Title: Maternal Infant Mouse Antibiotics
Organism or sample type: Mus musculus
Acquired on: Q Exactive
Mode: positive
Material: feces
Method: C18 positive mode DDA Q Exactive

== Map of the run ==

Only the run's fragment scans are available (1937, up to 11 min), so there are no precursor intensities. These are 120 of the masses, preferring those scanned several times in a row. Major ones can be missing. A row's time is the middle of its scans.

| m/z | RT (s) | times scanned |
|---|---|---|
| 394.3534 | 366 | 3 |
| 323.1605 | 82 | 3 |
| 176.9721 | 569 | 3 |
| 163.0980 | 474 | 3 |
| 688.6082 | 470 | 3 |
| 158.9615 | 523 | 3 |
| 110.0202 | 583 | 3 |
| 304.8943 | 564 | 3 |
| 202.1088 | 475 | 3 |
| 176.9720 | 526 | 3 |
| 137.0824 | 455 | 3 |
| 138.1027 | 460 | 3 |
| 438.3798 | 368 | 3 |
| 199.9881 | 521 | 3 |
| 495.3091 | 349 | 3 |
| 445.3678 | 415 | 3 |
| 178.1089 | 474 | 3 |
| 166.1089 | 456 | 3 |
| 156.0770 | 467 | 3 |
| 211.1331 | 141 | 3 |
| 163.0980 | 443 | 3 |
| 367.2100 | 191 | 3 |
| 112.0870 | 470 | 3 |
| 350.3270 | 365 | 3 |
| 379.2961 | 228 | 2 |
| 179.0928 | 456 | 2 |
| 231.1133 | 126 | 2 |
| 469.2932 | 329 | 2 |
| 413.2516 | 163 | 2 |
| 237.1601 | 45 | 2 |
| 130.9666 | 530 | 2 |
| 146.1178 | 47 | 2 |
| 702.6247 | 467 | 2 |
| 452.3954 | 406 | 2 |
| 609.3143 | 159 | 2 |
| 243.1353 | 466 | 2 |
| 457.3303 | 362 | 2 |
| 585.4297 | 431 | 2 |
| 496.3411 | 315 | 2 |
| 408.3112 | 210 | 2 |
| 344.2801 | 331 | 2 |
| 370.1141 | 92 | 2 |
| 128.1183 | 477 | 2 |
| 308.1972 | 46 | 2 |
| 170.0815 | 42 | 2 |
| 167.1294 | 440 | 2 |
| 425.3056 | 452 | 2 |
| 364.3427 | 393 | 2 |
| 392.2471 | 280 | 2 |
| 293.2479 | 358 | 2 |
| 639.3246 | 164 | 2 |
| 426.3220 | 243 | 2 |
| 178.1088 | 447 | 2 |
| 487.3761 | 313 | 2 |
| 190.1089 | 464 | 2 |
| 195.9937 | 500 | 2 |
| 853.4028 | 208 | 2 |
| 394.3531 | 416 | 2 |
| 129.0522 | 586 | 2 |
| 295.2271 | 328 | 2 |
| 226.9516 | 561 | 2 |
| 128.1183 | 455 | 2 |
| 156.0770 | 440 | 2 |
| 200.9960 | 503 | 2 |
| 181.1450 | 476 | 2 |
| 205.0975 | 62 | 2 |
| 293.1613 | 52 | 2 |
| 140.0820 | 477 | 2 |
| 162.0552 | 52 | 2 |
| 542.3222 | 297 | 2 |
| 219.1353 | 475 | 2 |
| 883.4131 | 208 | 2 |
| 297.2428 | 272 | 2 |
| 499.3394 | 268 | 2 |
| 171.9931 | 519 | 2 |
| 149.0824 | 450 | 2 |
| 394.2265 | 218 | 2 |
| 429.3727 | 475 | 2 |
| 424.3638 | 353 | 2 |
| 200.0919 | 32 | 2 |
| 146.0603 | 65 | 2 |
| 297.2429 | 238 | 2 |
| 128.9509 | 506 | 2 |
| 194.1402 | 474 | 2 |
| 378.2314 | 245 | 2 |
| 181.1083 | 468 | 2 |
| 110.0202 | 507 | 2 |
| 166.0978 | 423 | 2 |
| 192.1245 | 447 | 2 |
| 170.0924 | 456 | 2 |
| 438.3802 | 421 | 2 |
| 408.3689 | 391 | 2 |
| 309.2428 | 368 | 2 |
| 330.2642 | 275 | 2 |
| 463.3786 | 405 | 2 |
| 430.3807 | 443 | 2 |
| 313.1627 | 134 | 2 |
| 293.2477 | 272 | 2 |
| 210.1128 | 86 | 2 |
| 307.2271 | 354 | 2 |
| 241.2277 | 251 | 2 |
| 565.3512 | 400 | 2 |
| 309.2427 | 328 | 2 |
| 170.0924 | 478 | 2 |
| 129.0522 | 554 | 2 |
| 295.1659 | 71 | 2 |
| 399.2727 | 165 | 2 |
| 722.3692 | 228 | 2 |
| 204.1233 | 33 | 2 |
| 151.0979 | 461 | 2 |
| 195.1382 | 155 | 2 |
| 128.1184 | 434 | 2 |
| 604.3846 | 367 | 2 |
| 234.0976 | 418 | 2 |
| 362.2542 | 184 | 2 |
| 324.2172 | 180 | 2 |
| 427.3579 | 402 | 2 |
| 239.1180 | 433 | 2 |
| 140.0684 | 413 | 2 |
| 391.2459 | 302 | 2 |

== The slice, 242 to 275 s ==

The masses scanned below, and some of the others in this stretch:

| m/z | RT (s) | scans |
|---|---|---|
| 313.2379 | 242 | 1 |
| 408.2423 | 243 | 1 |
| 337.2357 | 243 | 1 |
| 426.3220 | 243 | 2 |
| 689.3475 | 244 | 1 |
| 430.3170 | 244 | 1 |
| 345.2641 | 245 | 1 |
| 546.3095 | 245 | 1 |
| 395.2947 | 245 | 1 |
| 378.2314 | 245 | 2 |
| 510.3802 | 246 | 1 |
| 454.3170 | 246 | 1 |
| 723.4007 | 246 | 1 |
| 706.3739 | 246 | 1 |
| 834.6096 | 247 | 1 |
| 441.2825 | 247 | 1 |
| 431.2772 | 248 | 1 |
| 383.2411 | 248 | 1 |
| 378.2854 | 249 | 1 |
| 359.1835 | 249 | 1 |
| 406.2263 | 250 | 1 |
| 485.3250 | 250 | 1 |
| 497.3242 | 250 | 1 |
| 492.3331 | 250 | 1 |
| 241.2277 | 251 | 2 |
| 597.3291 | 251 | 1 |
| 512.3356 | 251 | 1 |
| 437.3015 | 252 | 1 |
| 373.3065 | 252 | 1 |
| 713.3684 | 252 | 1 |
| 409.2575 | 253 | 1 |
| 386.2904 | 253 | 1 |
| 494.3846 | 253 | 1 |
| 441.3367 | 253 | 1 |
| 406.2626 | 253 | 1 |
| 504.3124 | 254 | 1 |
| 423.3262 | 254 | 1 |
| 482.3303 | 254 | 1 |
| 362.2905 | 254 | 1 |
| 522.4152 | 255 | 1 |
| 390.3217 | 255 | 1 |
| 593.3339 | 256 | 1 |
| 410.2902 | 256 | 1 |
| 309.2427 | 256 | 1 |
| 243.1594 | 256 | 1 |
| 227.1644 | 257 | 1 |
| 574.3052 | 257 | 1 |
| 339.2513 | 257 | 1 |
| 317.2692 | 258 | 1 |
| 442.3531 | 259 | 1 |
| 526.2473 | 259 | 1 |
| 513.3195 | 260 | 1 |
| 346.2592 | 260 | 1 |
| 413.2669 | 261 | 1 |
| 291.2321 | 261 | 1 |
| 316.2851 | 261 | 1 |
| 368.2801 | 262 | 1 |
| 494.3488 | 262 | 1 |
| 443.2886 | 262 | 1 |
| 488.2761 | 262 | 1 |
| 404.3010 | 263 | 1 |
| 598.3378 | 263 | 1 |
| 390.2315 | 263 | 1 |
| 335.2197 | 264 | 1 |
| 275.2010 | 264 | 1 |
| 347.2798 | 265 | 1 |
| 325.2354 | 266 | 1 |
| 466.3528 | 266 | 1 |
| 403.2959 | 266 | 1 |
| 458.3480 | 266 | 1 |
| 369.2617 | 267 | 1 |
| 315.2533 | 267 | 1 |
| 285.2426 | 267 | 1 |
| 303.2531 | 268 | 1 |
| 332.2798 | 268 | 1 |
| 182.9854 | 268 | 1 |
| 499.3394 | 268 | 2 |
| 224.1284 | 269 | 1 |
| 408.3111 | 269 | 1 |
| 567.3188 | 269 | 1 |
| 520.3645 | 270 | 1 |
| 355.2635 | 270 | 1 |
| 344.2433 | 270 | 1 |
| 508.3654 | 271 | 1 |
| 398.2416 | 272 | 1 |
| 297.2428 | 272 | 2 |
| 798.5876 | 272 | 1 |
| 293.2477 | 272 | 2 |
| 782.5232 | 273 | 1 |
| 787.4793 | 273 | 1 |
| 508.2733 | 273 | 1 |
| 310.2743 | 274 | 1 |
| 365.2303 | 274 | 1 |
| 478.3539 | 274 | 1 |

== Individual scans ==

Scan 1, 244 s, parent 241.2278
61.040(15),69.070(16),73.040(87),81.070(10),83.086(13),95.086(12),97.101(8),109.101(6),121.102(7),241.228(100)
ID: Ion formula probably C14H29N2O+. This scan alone may not settle the call.
Peak formulas, by exact mass:
- m/z 69.070 C5H9+
- m/z 73.040 C2H5N2O+
- m/z 81.070 C6H9+
- m/z 83.086 C6H11+
- m/z 95.086 C7H11+
- m/z 97.101 C7H13+
- m/z 109.101 C8H13+
- m/z 121.102 C9H13+
- m/z 241.228 C14H29N2O+ precursor

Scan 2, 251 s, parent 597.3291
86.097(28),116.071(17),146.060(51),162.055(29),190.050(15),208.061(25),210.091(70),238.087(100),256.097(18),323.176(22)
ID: Ion formula probably C32H45N4O7+. Another ion of the same compound would help confirm this.
Peak formulas, by exact mass:
- m/z 86.097 C5H12N+
- m/z 116.071 C5H10NO2+
- m/z 146.060 C9H8NO+
- m/z 162.055 C9H8NO2+
- m/z 190.050 C10H8NO3+
- m/z 208.061 C10H10NO4+
- m/z 210.091 C14H12NO+
- m/z 238.087 C15H12NO2+
- m/z 256.097 C15H14NO3+
- m/z 323.176 C20H23N2O2+

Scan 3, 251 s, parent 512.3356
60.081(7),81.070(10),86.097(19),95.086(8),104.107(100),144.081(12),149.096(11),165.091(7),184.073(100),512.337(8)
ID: Tentatively the lipid LPC 16:0;O (C24H50NO8P, [M+H]+).
Peak formulas, by exact mass:
- m/z 60.081 C3H10N+
- m/z 81.070 C6H9+
- m/z 86.097 C5H12N+
- m/z 95.086 C7H11+
- m/z 104.107 C5H14NO+
- m/z 144.081 C10H10N+
- m/z 149.096 C10H13O+
- m/z 165.091 C10H13O2+
- m/z 184.073 C5H15NO4P+
- m/z 512.337 C24H51NO8P+ precursor

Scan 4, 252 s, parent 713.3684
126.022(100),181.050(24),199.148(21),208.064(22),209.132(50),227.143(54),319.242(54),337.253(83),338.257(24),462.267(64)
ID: No confident formula. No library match.

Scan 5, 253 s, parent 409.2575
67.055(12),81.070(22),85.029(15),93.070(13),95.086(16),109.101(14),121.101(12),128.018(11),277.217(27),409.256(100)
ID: Ion formula probably C21H38NaO6+. Another ion of the same compound would help confirm this.
Peak formulas, by exact mass:
- m/z 67.055 C5H7+
- m/z 81.070 C6H9+
- m/z 85.029 C4H5O2+
- m/z 93.070 C7H9+
- m/z 95.086 C7H11+
- m/z 109.101 C8H13+
- m/z 121.101 C9H13+
- m/z 277.217 C18H29O2+
- m/z 409.256 C21H38NaO6+ precursor

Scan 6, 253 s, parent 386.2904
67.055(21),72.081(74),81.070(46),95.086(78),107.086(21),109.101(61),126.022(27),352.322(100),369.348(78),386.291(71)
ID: Composition C21H40NO5+; not identified further. This scan alone may not settle the call.
Peak formulas, by exact mass:
- m/z 67.055 C5H7+
- m/z 72.081 C4H10N+
- m/z 81.070 C6H9+
- m/z 95.086 C7H11+
- m/z 107.086 C8H11+
- m/z 109.101 C8H13+
- m/z 386.291 C21H40NO5+ precursor

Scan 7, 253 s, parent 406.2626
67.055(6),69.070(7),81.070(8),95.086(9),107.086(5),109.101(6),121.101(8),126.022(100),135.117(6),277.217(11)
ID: Composition C20H40NO5S+; not identified further. Class: Fatty Acyls.
Peak formulas, by exact mass:
- m/z 67.055 C5H7+
- m/z 69.070 C5H9+
- m/z 81.070 C6H9+
- m/z 95.086 C7H11+
- m/z 107.086 C8H11+
- m/z 109.101 C8H13+
- m/z 121.101 C9H13+
- m/z 126.022 C2H8NO3S+
- m/z 135.117 C10H15+
- m/z 277.217 C18H29O2+

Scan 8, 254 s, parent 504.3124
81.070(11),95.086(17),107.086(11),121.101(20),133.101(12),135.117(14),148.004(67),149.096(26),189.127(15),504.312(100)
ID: [M+Na]+ of C27H47NO4S; a weak lead is CSCCNC(=O)CCC(C)C1CCC2C3C(O)CC4CC(O)CCC4(C)C3CC(O)C12C or something close to it. Class: Steroids and steroid derivatives. Another ion of the same compound would help confirm this.
Peak formulas, by exact mass:
- m/z 81.070 C6H9+
- m/z 95.086 C7H11+
- m/z 107.086 C8H11+
- m/z 121.101 C9H13+
- m/z 133.101 C10H13+
- m/z 135.117 C10H15+
- m/z 149.096 C10H13O+
- m/z 189.127 C13H17O+
- m/z 504.312 C27H47NNaO4S+ precursor

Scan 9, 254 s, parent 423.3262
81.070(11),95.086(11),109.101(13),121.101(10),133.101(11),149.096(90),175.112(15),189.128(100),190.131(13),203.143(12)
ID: Ion formula probably C29H43O2+.
Peak formulas, by exact mass:
- m/z 81.070 C6H9+
- m/z 95.086 C7H11+
- m/z 109.101 C8H13+
- m/z 121.101 C9H13+
- m/z 133.101 C10H13+
- m/z 149.096 C10H13O+
- m/z 175.112 C12H15O+
- m/z 189.128 C13H17O+
- m/z 203.143 C14H19O+

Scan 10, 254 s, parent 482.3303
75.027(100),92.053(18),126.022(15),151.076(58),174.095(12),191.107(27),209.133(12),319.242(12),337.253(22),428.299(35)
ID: Appears at about the same time as scan 8, and the two masses fit one molecule, C27H47NO4S, as [M+Na]+ there and [M+H]+ here. [M+H]+ of C27H47NO4S; a weak lead is CSCCNC(=O)CCC(C)C1CCC2C3C(O)CC4CC(O)CCC4(C)C3CC(O)C12C or something close to it. Class: Steroids and steroid derivatives.
Structure candidates for C27H47NO4S [M+H]+, most likely first:
- CSCCNC(=O)CCC(C)C1CCC2C3C(O)CC4CC(O)CCC4(C)C3CC(O)C12C, p=0.40
- CSCCNC(=O)CCC(C)C1CCC2C3C(O)C(O)C4CC(O)CCC4(C)C3CCC12C, p=0.13
- not listed, p=0.47
Peak formulas, by exact mass:
- m/z 75.027 C3H7S+
- m/z 92.053 C3H10NS+
- m/z 126.022 C2H8NO3S+
- m/z 151.076 C9H11O2+
- m/z 174.095 C8H16NOS+
- m/z 191.107 C12H15O2+
- m/z 209.133 C16H17+
- m/z 319.242 C24H31+
- m/z 337.253 C24H33O+
- m/z 428.299 C27H42NOS+ loss of 3 H2O

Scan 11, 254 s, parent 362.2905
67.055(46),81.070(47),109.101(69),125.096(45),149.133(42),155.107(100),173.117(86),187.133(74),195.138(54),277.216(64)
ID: C19H40NO5+; most likely C19H36O5 as [M+NH4]+. No structure assigned. Class: Fatty Acyls.
Peak formulas, by exact mass:
- m/z 67.055 C5H7+
- m/z 81.070 C6H9+
- m/z 109.101 C8H13+
- m/z 125.096 C8H13O+
- m/z 149.133 C11H17+
- m/z 155.107 C9H15O2+
- m/z 173.117 C9H17O3+
- m/z 187.133 C10H19O3+
- m/z 195.138 C12H19O2+
- m/z 277.216 C18H29O2+

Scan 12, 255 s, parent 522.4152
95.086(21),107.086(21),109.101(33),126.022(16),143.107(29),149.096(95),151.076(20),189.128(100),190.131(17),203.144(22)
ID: Ion formula probably C31H56NO5+.
Peak formulas, by exact mass:
- m/z 95.086 C7H11+
- m/z 107.086 C8H11+
- m/z 109.101 C8H13+
- m/z 143.107 C8H15O2+
- m/z 149.096 C10H13O+
- m/z 151.076 C9H11O2+
- m/z 189.128 C13H17O+
- m/z 203.144 C14H19O+

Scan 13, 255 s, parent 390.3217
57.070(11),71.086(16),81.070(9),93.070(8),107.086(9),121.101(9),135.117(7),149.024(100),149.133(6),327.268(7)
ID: Ion formula probably C21H44NO5+. The call may need more than this one scan.

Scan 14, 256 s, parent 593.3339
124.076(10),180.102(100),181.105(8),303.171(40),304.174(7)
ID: [M+H]+ of C33H44N4O6; best candidate, uncertain: Urobilinogen, CCC1=C(C)C(Cc2[nH]c(Cc3[nH]c(CC4NC(=O)C(C)=C4CC)c(C)c3CCC(=O)O)c(CCC(=O)O)c2C)NC1=O. Class: Tetrapyrroles and derivatives.
Structure candidates for C33H44N4O6 [M+H]+, most likely first:
- Urobilinogen, CCC1=C(C)C(Cc2[nH]c(Cc3[nH]c(CC4NC(=O)C(C)=C4CC)c(C)c3CCC(=O)O)c(CCC(=O)O)c2C)NC1=O, p=0.65
- CCC1=C(C)C(Cc2[nH]c(Cc3[nH]c(CC4NC(=O)C(CC)=C4C)c(C)c3CCC(=O)O)c(CCC(=O)O)c2C)NC1=O, p=0.06
- not listed, p=0.29
Peak formulas, by exact mass:
- m/z 124.076 C7H10NO+
- m/z 180.102 C10H14NO2+
- m/z 303.171 C17H23N2O3+

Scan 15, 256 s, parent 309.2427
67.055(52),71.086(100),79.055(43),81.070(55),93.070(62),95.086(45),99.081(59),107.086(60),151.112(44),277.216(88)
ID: Elutes with scan 11, and the two masses fit one molecule, C19H36O5, as [M+NH4]+ there and [M+H-2H2O]+ here. The ion is then C19H33O3+.
Peak formulas, by exact mass:
- m/z 67.055 C5H7+
- m/z 71.086 C5H11+
- m/z 79.055 C6H7+
- m/z 81.070 C6H9+
- m/z 93.070 C7H9+
- m/z 95.086 C7H11+
- m/z 99.081 C6H11O+
- m/z 107.086 C8H11+
- m/z 151.112 C10H15O+
- m/z 277.216 C18H29O2+ loss of CH4O

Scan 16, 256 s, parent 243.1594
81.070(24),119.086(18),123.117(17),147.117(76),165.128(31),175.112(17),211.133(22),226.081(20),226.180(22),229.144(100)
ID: Tentatively the lipid FA 12:2;O2 methyl ester (C13H22O4, [M+H]+).
Peak formulas, by exact mass:
- m/z 81.070 C6H9+
- m/z 119.086 C9H11+
- m/z 123.117 C9H15+
- m/z 147.117 C11H15+
- m/z 165.128 C11H17O+ loss of C2H6O3
- m/z 175.112 C12H15O+
- m/z 211.133 C12H19O3+ loss of CH4O
- m/z 229.144 C12H21O4+ loss of CH2

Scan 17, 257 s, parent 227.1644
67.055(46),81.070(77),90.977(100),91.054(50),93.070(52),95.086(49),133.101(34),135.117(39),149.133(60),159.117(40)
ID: C13H23O3+; most likely C13H22O3 as [M+H]+. No structure assigned. Class: Fatty Acyls.
Peak formulas, by exact mass:
- m/z 67.055 C5H7+
- m/z 81.070 C6H9+
- m/z 91.054 C7H7+
- m/z 93.070 C7H9+
- m/z 95.086 C7H11+
- m/z 133.101 C10H13+
- m/z 135.117 C10H15+ loss of C3H8O3
- m/z 149.133 C11H17+ loss of C2H6O3
- m/z 159.117 C12H15+

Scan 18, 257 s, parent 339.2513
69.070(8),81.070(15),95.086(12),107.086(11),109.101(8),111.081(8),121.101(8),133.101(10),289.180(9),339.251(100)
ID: Likely 9,10-Dihydroxystearic acid, CCCCCCCCC(O)C(O)CCCCCCCC(=O)O or a close isomer (C18H36O4, [M+Na]+). Another ion of the same compound would help confirm this.
Peak formulas, by exact mass:
- m/z 69.070 C5H9+
- m/z 81.070 C6H9+
- m/z 95.086 C7H11+
- m/z 107.086 C8H11+
- m/z 109.101 C8H13+
- m/z 111.081 C7H11O+
- m/z 121.101 C9H13+
- m/z 133.101 C10H13+
- m/z 339.251 C18H36NaO4+ precursor

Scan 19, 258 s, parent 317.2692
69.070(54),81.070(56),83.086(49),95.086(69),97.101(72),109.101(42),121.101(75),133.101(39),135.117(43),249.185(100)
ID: Comes out with scan 18, and the two masses fit one molecule, C18H36O4, as [M+Na]+ there and [M+H]+ here. The ion is then C18H37O4+.
Peak formulas, by exact mass:
- m/z 69.070 C5H9+
- m/z 81.070 C6H9+
- m/z 83.086 C6H11+
- m/z 95.086 C7H11+
- m/z 97.101 C7H13+
- m/z 109.101 C8H13+
- m/z 121.101 C9H13+
- m/z 133.101 C10H13+
- m/z 135.117 C10H15+

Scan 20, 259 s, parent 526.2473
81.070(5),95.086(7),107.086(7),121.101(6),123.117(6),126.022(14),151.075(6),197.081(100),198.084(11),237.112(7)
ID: Ranked ion formulas (unconfirmed): C26H40NO8S+, score 0.59. Under C26H40NO8S+: fragments: 237.112 C13H17O4+, 197.081 C10H13O4+, 151.075 C9H11O2+, 126.022 C2H8NO3S+, 123.117 C9H15+, 121.101 C9H13+, 107.086 C8H11+, 95.086 C7H11+, 81.070 C6H9+. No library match.

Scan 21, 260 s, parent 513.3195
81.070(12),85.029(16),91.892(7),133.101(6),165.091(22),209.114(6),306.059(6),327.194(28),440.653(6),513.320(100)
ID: Ion formula probably C29H46NaO6+.
Peak formulas, by exact mass:
- m/z 81.070 C6H9+
- m/z 85.029 C4H5O2+
- m/z 133.101 C10H13+
- m/z 165.091 C10H13O2+
- m/z 327.194 C19H28NaO3+
- m/z 513.320 C29H46NaO6+ precursor

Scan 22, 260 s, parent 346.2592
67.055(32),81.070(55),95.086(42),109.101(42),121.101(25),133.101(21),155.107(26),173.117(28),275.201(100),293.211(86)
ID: Tentatively the lipid FA 18:2;O3 (C18H32O5, [M+NH4]+).
Peak formulas, by exact mass:
- m/z 67.055 C5H7+
- m/z 81.070 C6H9+
- m/z 95.086 C7H11+
- m/z 109.101 C8H13+
- m/z 121.101 C9H13+
- m/z 133.101 C10H13+
- m/z 155.107 C9H15O2+
- m/z 173.117 C9H17O3+
- m/z 275.201 C18H27O2+
- m/z 293.211 C18H29O3+ loss of 2 H2O + NH3

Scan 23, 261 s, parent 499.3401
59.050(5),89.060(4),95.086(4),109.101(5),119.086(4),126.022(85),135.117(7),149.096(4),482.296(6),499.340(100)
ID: Ion formula probably C29H48NaO5+. Another ion of the same compound would help confirm this.

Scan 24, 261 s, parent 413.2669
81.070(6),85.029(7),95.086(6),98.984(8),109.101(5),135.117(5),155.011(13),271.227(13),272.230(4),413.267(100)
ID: Ion formula probably C24H38NaO4+.
Peak formulas, by exact mass:
- m/z 81.070 C6H9+
- m/z 85.029 C4H5O2+
- m/z 95.086 C7H11+
- m/z 109.101 C8H13+
- m/z 135.117 C10H15+
- m/z 271.227 C16H31O3+
- m/z 413.267 C24H38NaO4+ precursor

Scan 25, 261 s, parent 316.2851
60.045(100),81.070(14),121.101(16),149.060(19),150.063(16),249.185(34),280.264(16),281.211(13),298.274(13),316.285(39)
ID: C18H38NO3+; most likely C18H37NO3 as [M+H]+. No structure assigned.
Peak formulas, by exact mass:
- m/z 60.045 C2H6NO+
- m/z 81.070 C6H9+
- m/z 121.101 C9H13+
- m/z 280.264 C18H34NO+ loss of 2 H2O
- m/z 298.274 C18H36NO2+ loss of H2O
- m/z 316.285 C18H38NO3+ precursor

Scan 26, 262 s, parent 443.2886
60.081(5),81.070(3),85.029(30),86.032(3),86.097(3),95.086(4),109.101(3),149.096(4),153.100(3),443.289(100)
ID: Low-mass fragments fit 149.096 C10H13O+, 109.101 C8H13+, 95.086 C7H11+, 86.097 C5H12N+, 85.029 C4H5O2+, 81.070 C6H9+, 60.081 C3H10N+. Ranked ion formulas (unconfirmed): C19H44N2O7P+, score 0.08. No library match.

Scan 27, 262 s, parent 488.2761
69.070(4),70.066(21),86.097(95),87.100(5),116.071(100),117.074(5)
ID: Ion formula probably C26H38N3O6+. Class: Carboxylic acids and derivatives.
Peak formulas, by exact mass:
- m/z 70.066 C4H8N+
- m/z 86.097 C5H12N+
- m/z 116.071 C5H10NO2+

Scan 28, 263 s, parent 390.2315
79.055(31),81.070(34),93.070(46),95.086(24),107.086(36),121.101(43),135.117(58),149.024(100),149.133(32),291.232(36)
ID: Ion formula probably C19H36NO5S+. Another ion of the same compound would help confirm this.
Peak formulas, by exact mass:
- m/z 79.055 C6H7+
- m/z 81.070 C6H9+
- m/z 93.070 C7H9+
- m/z 95.086 C7H11+
- m/z 107.086 C8H11+
- m/z 121.101 C9H13+
- m/z 135.117 C10H15+
- m/z 149.024 C8H5O3+
- m/z 149.133 C11H17+
- m/z 291.232 C19H31O2+

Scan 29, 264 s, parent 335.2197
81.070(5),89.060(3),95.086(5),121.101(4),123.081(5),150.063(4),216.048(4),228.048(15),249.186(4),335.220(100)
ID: Ion formula probably C18H32NaO4+. This scan alone may not settle the call.

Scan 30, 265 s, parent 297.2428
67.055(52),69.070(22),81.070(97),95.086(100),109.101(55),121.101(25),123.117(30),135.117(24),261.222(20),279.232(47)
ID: Tentatively the lipid FA 18:1;O2 (C18H34O4, [M+H-H2O]+).
Peak formulas, by exact mass:
- m/z 67.055 C5H7+
- m/z 69.070 C5H9+
- m/z 81.070 C6H9+
- m/z 95.086 C7H11+
- m/z 109.101 C8H13+
- m/z 121.101 C9H13+
- m/z 123.117 C9H15+
- m/z 135.117 C10H15+
- m/z 261.222 C18H29O+ loss of 2 H2O
- m/z 279.232 C18H31O2+ loss of H2O

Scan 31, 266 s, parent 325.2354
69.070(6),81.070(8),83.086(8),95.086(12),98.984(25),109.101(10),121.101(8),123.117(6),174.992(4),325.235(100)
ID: Ion formula probably C17H34NaO4+. This scan alone may not settle the call.
Peak formulas, by exact mass:
- m/z 69.070 C5H9+
- m/z 81.070 C6H9+
- m/z 83.086 C6H11+
- m/z 95.086 C7H11+
- m/z 109.101 C8H13+
- m/z 121.101 C9H13+
- m/z 123.117 C9H15+
- m/z 325.235 C17H34NaO4+ precursor

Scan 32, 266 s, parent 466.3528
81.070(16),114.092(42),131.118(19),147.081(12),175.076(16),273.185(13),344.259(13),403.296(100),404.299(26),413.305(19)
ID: Composition C27H48NO5+; not identified further. This scan alone may not settle the call. Some main peaks are unassigned, so the spectrum may be mixed.

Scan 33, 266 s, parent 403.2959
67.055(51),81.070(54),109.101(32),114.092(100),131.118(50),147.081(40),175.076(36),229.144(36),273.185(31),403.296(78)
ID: Ion formula probably C24H39N2O3+.
Peak formulas, by exact mass:
- m/z 67.055 C5H7+
- m/z 81.070 C6H9+
- m/z 109.101 C8H13+
- m/z 114.092 C6H12NO+
- m/z 131.118 C6H15N2O+
- m/z 147.081 C10H11O+
- m/z 175.076 C11H11O2+
- m/z 273.185 C18H25O2+
- m/z 403.296 C24H39N2O3+ precursor

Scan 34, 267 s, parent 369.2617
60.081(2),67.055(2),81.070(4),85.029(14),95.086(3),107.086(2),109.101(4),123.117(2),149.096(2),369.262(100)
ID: Ion formula probably C19H38NaO5+.
Peak formulas, by exact mass:
- m/z 67.055 C5H7+
- m/z 81.070 C6H9+
- m/z 85.029 C4H5O2+
- m/z 95.086 C7H11+
- m/z 107.086 C8H11+
- m/z 109.101 C8H13+
- m/z 123.117 C9H15+
- m/z 149.096 C10H13O+
- m/z 369.262 C19H38NaO5+ precursor

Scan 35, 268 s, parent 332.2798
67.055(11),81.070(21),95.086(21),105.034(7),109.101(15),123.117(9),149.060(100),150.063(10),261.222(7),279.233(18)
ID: Appears at about the same time as scan 30, and together they fit one molecule, C18H34O4, as [M+H-H2O]+ there and [M+NH4]+ here. So this ion is probably C18H38NO4+.

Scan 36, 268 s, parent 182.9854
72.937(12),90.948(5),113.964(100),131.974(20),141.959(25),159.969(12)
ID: Reads as inorganic or metal-containing ion.

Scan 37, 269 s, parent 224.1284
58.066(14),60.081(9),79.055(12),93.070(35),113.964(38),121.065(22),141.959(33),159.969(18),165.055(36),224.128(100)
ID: Composition C12H18NO3+; not identified further.
Peak formulas, by exact mass:
- m/z 58.066 C3H8N+
- m/z 60.081 C3H10N+
- m/z 79.055 C6H7+
- m/z 93.070 C7H9+
- m/z 121.065 C8H9O+
- m/z 165.055 C9H9O3+ loss of C3H9N
- m/z 224.128 C12H18NO3+ precursor

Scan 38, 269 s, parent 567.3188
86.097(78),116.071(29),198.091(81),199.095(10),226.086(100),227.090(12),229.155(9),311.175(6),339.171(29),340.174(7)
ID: Low-mass fragments fit 116.071 C5H10NO2+, 86.097 C5H12N+. Ranked ion formulas (unconfirmed): C31H43N4O6+, score 0.09. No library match.

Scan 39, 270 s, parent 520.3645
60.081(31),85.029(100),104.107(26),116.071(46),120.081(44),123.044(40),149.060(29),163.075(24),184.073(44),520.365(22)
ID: Ranked ion formulas (unconfirmed): C30H50NO6+, score 0.89. Under C30H50NO6+: fragments: 163.075 C10H11O2+, 149.060 C9H9O2+, 123.044 C7H7O2+, 120.081 C8H10N+, 116.071 C5H10NO2+, 104.107 C5H14NO+, 85.029 C4H5O2+, 60.081 C3H10N+. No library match.

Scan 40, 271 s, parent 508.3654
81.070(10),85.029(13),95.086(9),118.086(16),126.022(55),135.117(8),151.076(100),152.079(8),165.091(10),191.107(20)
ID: C29H50NO6+; most likely C29H46O6 as [M+NH4]+. No structure assigned. This scan alone may not settle the call.
Peak formulas, by exact mass:
- m/z 81.070 C6H9+
- m/z 85.029 C4H5O2+
- m/z 95.086 C7H11+
- m/z 135.117 C10H15+
- m/z 151.076 C9H11O2+
- m/z 165.091 C10H13O2+
- m/z 191.107 C12H15O2+

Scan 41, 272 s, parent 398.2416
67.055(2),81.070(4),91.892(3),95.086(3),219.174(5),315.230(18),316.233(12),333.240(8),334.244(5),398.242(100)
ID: [M+Na]+ of C21H33N3O3; best candidate, uncertain: CC(C)(C)C(=O)Nc1cc(NC(=O)C(C)(C)C)cc(NC(=O)C(C)(C)C)c1. Another ion of the same compound would help confirm this.
Peak formulas, by exact mass:
- m/z 67.055 C5H7+
- m/z 81.070 C6H9+
- m/z 95.086 C7H11+
- m/z 219.174 C15H23O+
- m/z 315.230 C19H32NaO2+ loss of C2HN3O
- m/z 398.242 C21H33N3NaO3+ precursor

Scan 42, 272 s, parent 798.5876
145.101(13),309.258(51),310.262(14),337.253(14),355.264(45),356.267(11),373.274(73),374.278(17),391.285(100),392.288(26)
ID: Likely 12-Ketolithocholic acid, CC(CCC(=O)O)C1CCC2C3CCC4CC(O)CCC4(C)C3CC(=O)C12C or a close isomer (C24H38O4, [2M+NH4]+). Class: Steroids and steroid derivatives. Another ion of the same compound would help confirm this.
Peak formulas, by exact mass:
- m/z 145.101 C11H13+
- m/z 309.258 C23H33+
- m/z 337.253 C24H33O+
- m/z 355.264 C24H35O2+
- m/z 373.274 C24H37O3+
- m/z 391.285 C24H39O4+

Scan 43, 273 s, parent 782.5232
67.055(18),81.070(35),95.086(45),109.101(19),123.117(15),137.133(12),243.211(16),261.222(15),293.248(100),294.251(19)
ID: Low-mass fragments fit 137.133 C10H17+, 123.117 C9H15+, 109.101 C8H13+, 95.086 C7H11+, 81.070 C6H9+, 67.055 C5H7+. No confident formula. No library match.

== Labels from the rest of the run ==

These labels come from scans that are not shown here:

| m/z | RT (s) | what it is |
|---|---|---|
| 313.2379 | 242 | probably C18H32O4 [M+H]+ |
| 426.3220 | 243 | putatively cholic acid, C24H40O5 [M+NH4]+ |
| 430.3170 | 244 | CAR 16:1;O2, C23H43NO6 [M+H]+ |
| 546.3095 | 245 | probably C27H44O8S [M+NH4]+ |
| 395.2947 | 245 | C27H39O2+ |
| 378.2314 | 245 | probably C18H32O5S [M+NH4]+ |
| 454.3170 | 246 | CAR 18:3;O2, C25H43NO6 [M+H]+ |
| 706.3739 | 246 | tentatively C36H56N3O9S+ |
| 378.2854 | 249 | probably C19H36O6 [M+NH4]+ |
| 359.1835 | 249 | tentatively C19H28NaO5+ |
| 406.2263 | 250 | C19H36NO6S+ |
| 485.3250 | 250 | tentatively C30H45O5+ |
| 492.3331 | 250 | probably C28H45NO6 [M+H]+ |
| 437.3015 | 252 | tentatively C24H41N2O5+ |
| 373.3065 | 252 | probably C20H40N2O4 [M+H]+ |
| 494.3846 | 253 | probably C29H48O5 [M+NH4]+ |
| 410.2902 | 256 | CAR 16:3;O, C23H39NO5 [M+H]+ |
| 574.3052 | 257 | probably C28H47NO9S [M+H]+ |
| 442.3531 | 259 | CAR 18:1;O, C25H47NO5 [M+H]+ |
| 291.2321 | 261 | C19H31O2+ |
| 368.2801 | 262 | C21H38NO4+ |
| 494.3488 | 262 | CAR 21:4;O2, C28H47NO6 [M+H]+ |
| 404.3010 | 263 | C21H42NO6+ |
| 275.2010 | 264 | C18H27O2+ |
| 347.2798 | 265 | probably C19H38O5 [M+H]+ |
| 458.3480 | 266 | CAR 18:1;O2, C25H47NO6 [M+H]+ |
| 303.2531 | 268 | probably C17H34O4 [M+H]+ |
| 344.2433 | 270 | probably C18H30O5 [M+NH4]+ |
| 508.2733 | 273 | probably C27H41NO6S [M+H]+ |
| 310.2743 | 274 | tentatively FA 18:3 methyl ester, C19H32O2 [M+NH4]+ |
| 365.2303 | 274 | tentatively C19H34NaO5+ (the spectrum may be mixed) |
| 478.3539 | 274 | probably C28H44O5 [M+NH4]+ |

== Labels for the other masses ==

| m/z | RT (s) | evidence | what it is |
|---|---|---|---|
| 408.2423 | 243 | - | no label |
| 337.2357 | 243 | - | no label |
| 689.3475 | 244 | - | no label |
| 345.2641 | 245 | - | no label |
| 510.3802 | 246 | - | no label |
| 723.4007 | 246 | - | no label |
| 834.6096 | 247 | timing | probably [2M+NH4]+ of the molecule that gives 426.3220 (putatively cholic acid) |
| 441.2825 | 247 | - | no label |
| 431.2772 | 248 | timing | probably [M+Na]+ of the molecule that gives 426.3220 (putatively cholic acid) |
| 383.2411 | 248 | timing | probably [M+Na]+ of the molecule that gives 378.2854 (C19H36O6) |
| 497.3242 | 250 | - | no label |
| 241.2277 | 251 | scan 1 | tentatively C14H29N2O+ |
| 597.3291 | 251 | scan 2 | tentatively C32H45N4O7+ |
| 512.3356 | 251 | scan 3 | tentatively LPC 16:0;O, C24H50NO8P [M+H]+ |
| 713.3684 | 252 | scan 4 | no label |
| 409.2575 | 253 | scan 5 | tentatively C21H38NaO6+ |
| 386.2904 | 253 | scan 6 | probably C21H40NO5+ |
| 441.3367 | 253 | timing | probably [M+H-2H2O]+ of the molecule that gives 494.3846 (C29H48O5) |
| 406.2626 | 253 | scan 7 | C20H40NO5S+ |
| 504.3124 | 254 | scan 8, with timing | probably [M+Na]+ of the molecule that gives 482.3303 (C27H47NO4S) |
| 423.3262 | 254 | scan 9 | tentatively C29H43O2+ |
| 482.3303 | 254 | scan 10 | tentatively CSCCNC(=O)CCC(C)C1CCC2C3C(O)CC4CC(O)CCC4(C)C3CC(O)C12C or an isomer, C27H47NO4S [M+H]+ |
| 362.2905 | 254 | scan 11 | probably C19H36O5 [M+NH4]+ |
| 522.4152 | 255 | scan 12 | tentatively C31H56NO5+ |
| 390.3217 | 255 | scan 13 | tentatively C21H44NO5+ |
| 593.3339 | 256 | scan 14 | tentatively Urobilinogen, C33H44N4O6 [M+H]+ |
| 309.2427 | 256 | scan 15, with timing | probably [M+H-2H2O]+ of the molecule that gives 362.2905 (C19H36O5) |
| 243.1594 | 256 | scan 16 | tentatively FA 12:2;O2 methyl ester, C13H22O4 [M+H]+ |
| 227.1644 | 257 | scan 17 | probably C13H22O3 [M+H]+ |
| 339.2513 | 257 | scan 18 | likely 9,10-Dihydroxystearic acid or an isomer, C18H36O4 [M+Na]+ |
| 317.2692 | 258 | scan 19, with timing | probably [M+H]+ of the molecule that gives 339.2513 (likely 9,10-Dihydroxystearic acid or an isomer) |
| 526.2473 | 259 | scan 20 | no label |
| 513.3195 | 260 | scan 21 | tentatively C29H46NaO6+ |
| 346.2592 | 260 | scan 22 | tentatively FA 18:2;O3, C18H32O5 [M+NH4]+ |
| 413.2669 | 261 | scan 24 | tentatively C24H38NaO4+ |
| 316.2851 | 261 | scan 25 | probably C18H37NO3 [M+H]+ |
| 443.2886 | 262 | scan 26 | no label |
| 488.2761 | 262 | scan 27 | tentatively C26H38N3O6+ |
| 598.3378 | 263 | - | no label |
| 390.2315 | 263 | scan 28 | tentatively C19H36NO5S+ |
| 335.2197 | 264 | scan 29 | tentatively C18H32NaO4+ |
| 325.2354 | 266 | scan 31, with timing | probably [M+Na]+ of the molecule that gives 303.2531 (C17H34O4) |
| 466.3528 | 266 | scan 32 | probably C27H48NO5+ (the spectrum may be mixed) |
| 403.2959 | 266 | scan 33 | tentatively C24H39N2O3+ |
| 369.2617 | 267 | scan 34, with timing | probably [M+Na]+ of the molecule that gives 347.2798 (C19H38O5) |
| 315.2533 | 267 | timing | probably [M+H]+ of the molecule that gives 297.2428 (tentatively FA 18:1;O2) |
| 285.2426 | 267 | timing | probably [M+H-H2O]+ of the molecule that gives 303.2531 (C17H34O4) |
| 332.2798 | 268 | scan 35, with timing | probably [M+NH4]+ of the molecule that gives 297.2428 (tentatively FA 18:1;O2) |
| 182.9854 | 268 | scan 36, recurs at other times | probably an inorganic or metal-containing ion (perhaps background, or a peak's tail) |
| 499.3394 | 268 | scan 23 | tentatively C29H48NaO5+ |
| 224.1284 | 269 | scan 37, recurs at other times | C12H18NO3+ (perhaps background, or a peak's tail) |
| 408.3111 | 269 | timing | probably [M+NH4]+ of the molecule that gives 798.5876 (likely 12-Ketolithocholic acid or an isomer) |
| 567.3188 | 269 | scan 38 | no label |
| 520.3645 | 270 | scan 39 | no label |
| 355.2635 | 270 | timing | probably [M+H-2H2O]+ of the molecule that gives 798.5876 (likely 12-Ketolithocholic acid or an isomer) |
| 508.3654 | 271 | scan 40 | probably C29H46O6 [M+NH4]+ |
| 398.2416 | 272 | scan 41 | tentatively CC(C)(C)C(=O)Nc1cc(NC(=O)C(C)(C)C)cc(NC(=O)C(C)(C)C)c1, C21H33N3O3 [M+Na]+, usually a lab contaminant |
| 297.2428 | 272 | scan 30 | tentatively FA 18:1;O2, C18H34O4 [M+H-H2O]+ |
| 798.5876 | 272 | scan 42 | likely 12-Ketolithocholic acid or an isomer, C24H38O4 [2M+NH4]+ |
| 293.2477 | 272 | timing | probably [M+H]+ of the molecule that gives 310.2743 (tentatively FA 18:3 methyl ester) |
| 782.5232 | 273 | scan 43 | no label |
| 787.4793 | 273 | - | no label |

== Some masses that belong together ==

- At 243 s, 3 masses probably come from one molecule, putatively cholic acid (C24H40O5): 426.3220 [M+NH4]+, 431.2772 [M+Na]+ and 834.6096 [2M+NH4]+.
- At 249 s, 2 masses probably come from one molecule, C19H36O6: 378.2854 [M+NH4]+ and 383.2411 [M+Na]+.
- At 253 s, 2 masses probably come from one molecule, C29H48O5: 494.3846 [M+NH4]+ and 441.3367 [M+H-2H2O]+.
- At 254 s, 2 masses probably come from one molecule, tentatively CSCCNC(=O)CCC(C)C1CCC2C3C(O)CC4CC(O)CCC4(C)C3CC(O)C12C or an isomer (C27H47NO4S): 482.3303 [M+H]+ and 504.3124 [M+Na]+.
- At 254 s, 2 masses probably come from one molecule, C19H36O5: 362.2905 [M+NH4]+ and 309.2427 [M+H-2H2O]+.
- At 257 s, 2 masses probably come from one molecule, likely 9,10-Dihydroxystearic acid or an isomer (C18H36O4): 339.2513 [M+Na]+ and 317.2692 [M+H]+.
- At 265 s, 2 masses probably come from one molecule, C19H38O5: 347.2798 [M+H]+ and 369.2617 [M+Na]+.
- At 268 s, 3 masses probably come from one molecule, C17H34O4: 303.2531 [M+H]+, 325.2354 [M+Na]+ and 285.2426 [M+H-H2O]+.
- At 272 s, 3 masses probably come from one molecule, tentatively FA 18:1;O2 (C18H34O4): 297.2428 [M+H-H2O]+, 315.2533 [M+H]+ and 332.2798 [M+NH4]+.
- At 272 s, 3 masses probably come from one molecule, likely 12-Ketolithocholic acid or an isomer (C24H38O4): 798.5876 [2M+NH4]+, 408.3111 [M+NH4]+ and 355.2635 [M+H-2H2O]+.
- At 274 s, 2 masses probably come from one molecule, tentatively FA 18:3 methyl ester (C19H32O2): 310.2743 [M+NH4]+ and 293.2477 [M+H]+.